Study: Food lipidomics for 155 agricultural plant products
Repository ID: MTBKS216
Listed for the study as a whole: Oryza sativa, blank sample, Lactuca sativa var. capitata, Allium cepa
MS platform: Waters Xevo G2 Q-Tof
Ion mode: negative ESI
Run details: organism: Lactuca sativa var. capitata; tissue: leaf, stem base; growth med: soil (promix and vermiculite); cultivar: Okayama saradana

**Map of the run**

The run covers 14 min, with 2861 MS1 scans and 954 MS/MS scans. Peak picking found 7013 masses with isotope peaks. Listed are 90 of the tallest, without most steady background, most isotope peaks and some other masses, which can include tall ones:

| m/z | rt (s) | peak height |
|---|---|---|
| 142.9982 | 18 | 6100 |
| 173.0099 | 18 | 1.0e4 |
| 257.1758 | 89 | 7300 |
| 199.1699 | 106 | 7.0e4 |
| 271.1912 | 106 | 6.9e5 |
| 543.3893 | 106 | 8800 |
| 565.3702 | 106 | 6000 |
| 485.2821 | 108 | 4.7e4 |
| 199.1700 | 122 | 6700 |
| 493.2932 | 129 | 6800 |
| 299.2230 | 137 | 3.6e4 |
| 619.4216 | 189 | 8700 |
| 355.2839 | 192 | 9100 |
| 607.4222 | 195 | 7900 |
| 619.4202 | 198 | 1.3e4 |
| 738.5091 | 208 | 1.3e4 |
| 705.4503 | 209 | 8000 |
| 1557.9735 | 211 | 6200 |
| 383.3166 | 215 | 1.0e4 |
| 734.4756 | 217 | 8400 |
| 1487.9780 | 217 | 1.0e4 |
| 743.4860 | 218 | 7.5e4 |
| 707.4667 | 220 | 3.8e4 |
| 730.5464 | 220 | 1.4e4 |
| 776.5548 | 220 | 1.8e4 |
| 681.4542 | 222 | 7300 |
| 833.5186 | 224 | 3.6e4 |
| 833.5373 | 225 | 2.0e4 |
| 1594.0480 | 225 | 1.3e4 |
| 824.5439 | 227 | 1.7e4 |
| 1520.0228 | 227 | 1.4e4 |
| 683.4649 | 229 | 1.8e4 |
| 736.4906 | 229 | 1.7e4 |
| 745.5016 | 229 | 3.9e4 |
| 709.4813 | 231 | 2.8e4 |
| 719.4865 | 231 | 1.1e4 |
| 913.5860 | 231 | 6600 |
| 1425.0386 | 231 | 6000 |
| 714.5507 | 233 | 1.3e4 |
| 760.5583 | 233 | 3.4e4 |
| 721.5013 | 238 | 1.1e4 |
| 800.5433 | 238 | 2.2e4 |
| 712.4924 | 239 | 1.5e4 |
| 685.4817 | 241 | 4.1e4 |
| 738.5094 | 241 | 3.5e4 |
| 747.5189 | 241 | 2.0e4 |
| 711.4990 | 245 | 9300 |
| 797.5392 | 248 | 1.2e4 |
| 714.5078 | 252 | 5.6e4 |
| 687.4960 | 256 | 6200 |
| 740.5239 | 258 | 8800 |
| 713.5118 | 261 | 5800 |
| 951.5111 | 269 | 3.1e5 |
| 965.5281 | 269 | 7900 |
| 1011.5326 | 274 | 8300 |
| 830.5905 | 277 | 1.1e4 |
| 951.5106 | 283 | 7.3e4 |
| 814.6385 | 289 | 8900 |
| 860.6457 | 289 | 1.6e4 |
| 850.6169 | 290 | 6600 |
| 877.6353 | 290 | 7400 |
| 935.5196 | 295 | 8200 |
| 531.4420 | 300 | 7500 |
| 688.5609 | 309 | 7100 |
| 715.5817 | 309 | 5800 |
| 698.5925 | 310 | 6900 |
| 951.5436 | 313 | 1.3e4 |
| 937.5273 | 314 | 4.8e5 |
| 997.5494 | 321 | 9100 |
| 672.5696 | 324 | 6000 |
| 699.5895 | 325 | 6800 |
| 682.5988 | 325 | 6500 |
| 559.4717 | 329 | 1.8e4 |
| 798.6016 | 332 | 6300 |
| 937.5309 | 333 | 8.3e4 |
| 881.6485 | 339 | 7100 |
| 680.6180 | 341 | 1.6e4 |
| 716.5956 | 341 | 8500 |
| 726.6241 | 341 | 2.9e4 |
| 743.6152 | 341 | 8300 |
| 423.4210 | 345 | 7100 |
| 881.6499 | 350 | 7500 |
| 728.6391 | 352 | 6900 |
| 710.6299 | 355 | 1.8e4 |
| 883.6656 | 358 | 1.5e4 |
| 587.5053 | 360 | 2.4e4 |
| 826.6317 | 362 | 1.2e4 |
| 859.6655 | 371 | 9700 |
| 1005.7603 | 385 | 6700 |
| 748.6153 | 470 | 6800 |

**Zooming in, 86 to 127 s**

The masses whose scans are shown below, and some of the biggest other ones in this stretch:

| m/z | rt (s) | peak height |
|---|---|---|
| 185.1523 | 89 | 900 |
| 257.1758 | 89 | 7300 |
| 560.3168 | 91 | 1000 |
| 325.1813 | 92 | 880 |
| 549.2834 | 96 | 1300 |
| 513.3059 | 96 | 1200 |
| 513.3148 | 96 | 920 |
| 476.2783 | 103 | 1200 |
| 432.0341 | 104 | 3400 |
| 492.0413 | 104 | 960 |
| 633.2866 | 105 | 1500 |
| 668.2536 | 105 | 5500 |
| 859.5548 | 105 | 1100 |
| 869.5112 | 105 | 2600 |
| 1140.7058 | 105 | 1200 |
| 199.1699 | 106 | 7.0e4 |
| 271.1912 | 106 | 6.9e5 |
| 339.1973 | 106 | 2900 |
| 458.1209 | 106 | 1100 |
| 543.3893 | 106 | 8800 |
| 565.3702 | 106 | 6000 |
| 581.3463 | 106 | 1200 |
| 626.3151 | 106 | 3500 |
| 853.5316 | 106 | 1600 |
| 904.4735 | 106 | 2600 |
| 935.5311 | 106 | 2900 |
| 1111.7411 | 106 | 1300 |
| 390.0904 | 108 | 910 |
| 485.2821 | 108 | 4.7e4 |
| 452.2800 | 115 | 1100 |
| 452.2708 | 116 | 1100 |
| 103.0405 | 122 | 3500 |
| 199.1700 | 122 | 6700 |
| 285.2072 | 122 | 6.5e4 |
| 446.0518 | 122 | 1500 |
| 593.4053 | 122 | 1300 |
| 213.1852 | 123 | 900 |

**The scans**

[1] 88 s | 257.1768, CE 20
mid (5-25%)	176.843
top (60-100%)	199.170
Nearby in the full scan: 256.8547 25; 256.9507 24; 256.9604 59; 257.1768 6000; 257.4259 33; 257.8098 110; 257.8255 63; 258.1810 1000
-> Best ion formula, uncertain: C14H25O4-. This scan alone may not settle the call. Estimated probability 0.70.
Peak assignments:
199.170 C12H23O2- loss of C2H2O2

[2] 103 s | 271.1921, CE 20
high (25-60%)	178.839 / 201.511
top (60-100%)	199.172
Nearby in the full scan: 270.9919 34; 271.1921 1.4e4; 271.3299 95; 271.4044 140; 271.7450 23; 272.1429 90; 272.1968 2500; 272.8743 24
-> Ion formula C15H27O4-; adduct and structure open. This scan alone may not settle the call.

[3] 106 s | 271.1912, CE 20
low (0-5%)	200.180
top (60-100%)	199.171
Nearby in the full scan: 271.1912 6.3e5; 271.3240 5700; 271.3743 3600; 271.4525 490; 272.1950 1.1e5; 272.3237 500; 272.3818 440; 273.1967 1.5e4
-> Ion C15H27O4-, likely [M-H]- of C15H28O4; structure open. Estimated probability 0.90.
Peak assignments:
199.171 C12H23O2- loss of C3H4O2

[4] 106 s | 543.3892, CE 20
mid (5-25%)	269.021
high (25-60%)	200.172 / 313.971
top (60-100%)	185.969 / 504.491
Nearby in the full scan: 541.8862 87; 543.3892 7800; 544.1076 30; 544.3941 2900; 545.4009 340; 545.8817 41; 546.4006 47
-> Elutes with scan 3, and the two masses fit one molecule, C15H28O4, as [M-H]- there and [2M-H]- here. The ion is then C30H55O8-.

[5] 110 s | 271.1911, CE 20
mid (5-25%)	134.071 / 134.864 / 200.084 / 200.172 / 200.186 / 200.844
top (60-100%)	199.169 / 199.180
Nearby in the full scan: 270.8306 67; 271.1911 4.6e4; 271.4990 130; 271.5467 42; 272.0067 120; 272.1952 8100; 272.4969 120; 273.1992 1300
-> Ion formula C15H27O4-; adduct and structure open. Estimated probability 0.99.
Peak assignments:
199.169 C12H23O2- loss of C3H4O2

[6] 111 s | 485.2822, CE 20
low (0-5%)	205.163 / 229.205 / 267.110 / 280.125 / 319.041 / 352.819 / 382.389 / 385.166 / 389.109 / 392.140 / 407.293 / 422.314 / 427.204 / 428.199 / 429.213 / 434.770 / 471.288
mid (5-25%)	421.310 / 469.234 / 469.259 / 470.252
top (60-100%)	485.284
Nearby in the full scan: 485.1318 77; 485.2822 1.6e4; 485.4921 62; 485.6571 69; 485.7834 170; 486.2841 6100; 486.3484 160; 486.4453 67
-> Best ion formula, uncertain: C29H42O4P-. This scan alone may not settle the call.

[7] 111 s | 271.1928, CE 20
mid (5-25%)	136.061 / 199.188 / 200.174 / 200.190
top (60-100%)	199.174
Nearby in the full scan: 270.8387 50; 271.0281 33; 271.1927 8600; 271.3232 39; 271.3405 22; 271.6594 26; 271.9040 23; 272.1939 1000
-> Ion formula C15H27O4-; adduct and structure open. This scan alone may not settle the call. Some main peaks are unassigned, so the spectrum may be mixed.

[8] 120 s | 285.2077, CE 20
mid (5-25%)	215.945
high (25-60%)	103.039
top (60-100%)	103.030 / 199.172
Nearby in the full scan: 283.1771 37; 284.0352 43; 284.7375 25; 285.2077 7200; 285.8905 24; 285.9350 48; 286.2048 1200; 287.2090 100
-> Best ion formula, uncertain: C16H29O4-.

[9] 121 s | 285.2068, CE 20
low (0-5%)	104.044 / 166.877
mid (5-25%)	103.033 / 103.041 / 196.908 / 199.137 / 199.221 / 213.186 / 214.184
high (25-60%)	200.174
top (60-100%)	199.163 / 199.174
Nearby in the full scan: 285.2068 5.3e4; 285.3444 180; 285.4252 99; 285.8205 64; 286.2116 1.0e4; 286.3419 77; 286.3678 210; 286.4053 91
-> Ion formula C16H29O4-; adduct and structure open. This scan alone may not settle the call. Some main peaks are unassigned, so the spectrum may be mixed.

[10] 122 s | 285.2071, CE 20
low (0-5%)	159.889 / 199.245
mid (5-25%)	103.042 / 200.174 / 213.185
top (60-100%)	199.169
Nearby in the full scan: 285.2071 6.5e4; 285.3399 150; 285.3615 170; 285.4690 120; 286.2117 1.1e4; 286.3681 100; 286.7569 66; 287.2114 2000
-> Best ion formula, uncertain: C16H29O4-. This scan alone may not settle the call. Estimated probability 0.70.
Peak assignments:
213.185 C13H25O2- loss of C3H4O2
199.169 C12H23O2- loss of C4H6O2

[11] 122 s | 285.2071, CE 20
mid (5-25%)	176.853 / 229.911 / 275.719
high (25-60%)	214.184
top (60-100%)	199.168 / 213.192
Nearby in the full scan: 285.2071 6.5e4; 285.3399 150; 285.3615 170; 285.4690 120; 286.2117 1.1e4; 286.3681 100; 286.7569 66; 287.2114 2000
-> Best ion formula, uncertain: C16H29O4-. Some main peaks are unassigned, so the spectrum may be mixed.

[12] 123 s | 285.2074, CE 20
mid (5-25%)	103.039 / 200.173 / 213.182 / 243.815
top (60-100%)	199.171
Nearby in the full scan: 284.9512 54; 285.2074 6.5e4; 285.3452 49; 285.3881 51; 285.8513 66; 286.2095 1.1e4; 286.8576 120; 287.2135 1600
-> Ion C16H29O4-, likely [M-H]- of C16H30O4; structure open. Estimated probability 0.97.
Peak assignments:
199.171 C12H23O2- loss of C4H6O2
103.039 C4H7O3-
Candidates for C16H30O4 [M-H]-, with the chance of each:
4-dodecanoyloxybutanoic acid, CCCCCCCCCCCC(=O)OCCCC(=O)O: 0.14
2-dodecanoyloxybutanoic acid, CCCCCCCCCCCC(=O)OC(CC)C(=O)O: 0.13
not listed: 0.73

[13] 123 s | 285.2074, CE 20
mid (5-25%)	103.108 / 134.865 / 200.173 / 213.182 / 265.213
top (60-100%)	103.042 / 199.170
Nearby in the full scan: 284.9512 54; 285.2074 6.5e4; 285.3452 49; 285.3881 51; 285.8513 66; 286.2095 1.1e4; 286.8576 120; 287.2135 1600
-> Ion C16H29O4-, likely [M-H]- of C16H30O4; structure open. This scan alone may not settle the call. Estimated probability 0.74.
Peak assignments:
199.170 C12H23O2- loss of C4H6O2

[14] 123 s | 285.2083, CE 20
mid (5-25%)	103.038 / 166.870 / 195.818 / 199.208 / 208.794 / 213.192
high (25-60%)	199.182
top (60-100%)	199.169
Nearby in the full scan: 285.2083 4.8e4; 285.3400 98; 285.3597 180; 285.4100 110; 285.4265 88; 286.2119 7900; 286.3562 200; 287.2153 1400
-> Ion formula C16H29O4-; adduct and structure open. This scan alone may not settle the call. Some main peaks are unassigned, so the spectrum may be mixed.

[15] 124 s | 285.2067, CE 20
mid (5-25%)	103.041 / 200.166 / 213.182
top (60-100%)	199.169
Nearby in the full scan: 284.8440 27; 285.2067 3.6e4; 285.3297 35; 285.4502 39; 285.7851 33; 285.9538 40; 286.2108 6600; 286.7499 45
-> Ion C16H29O4-, likely [M-H]- of C16H30O4; structure open. This scan alone may not settle the call. Estimated probability 0.82.
Peak assignments:
199.169 C12H23O2- loss of C4H6O2
Candidates for C16H30O4 [M-H]-, with the chance of each:
4-dodecanoyloxybutanoic acid, CCCCCCCCCCCC(=O)OCCCC(=O)O: 0.18
not listed: 0.82

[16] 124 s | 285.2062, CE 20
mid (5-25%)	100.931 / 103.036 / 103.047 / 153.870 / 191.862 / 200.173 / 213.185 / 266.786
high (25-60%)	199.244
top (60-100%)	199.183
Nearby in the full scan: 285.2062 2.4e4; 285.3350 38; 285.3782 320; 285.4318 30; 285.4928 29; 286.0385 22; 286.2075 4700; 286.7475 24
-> Best ion formula, uncertain: C16H29O4-. Some main peaks are unassigned, so the spectrum may be mixed.

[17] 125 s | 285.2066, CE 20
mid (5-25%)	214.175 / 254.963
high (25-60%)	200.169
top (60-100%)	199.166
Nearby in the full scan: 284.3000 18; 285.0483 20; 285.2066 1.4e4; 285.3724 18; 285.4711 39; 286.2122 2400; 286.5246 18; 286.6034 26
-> Ion C16H29O4-, likely [M-H]- of C16H30O4; structure open. Some main peaks are unassigned, so the spectrum may be mixed.

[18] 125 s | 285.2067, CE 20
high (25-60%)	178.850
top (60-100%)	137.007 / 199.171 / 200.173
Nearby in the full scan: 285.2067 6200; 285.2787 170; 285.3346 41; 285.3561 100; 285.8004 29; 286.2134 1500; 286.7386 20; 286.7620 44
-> Ion C16H29O4-, likely [M-H]- of C16H30O4; structure open. Some main peaks are unassigned, so the spectrum may be mixed.

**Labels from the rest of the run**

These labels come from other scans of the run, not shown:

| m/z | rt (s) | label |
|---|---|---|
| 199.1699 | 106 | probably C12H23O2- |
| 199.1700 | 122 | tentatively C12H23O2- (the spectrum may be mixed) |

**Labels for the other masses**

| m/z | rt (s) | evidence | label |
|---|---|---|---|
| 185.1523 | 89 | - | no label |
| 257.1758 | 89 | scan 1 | tentatively C14H25O4- |
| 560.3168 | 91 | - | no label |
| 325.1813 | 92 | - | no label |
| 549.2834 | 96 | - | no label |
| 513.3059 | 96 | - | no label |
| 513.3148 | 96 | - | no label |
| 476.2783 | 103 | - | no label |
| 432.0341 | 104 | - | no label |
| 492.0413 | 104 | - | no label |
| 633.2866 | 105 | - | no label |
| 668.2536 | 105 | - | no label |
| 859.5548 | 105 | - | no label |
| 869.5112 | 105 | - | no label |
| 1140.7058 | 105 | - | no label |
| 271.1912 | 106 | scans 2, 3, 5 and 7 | probably C15H28O4 [M-H]- |
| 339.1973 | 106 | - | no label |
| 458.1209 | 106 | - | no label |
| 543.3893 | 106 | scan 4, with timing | probably [2M-H]- of the molecule that gives 271.1912 (C15H28O4) |
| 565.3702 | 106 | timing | probably [2M+Na-2H]- of the molecule that gives 271.1912 (C15H28O4) |
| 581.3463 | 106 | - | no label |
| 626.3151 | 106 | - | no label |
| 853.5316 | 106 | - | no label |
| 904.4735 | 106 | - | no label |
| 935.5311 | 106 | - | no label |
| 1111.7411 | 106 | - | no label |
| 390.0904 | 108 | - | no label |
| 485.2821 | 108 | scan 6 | tentatively C29H42O4P- |
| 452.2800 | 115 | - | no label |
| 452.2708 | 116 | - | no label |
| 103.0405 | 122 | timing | probably an in-source fragment of the molecule that gives 285.2072 (C16H30O4) |
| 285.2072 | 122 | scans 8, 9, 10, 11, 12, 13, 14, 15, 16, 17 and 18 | probably C16H30O4 [M-H]- |
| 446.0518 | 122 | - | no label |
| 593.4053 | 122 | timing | probably [2M+Na-2H]- of the molecule that gives 285.2072 (C16H30O4) |
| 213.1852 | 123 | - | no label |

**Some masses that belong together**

- At 106 s, 3 masses probably come from one molecule, C15H28O4: 271.1912 [M-H]-, 543.3893 [2M-H]- and 565.3702 [2M+Na-2H]-.
- At 122 s, 3 masses probably come from one molecule, C16H30O4: 285.2072 [M-H]-, 593.4053 [2M+Na-2H]- and 103.0405 fragment.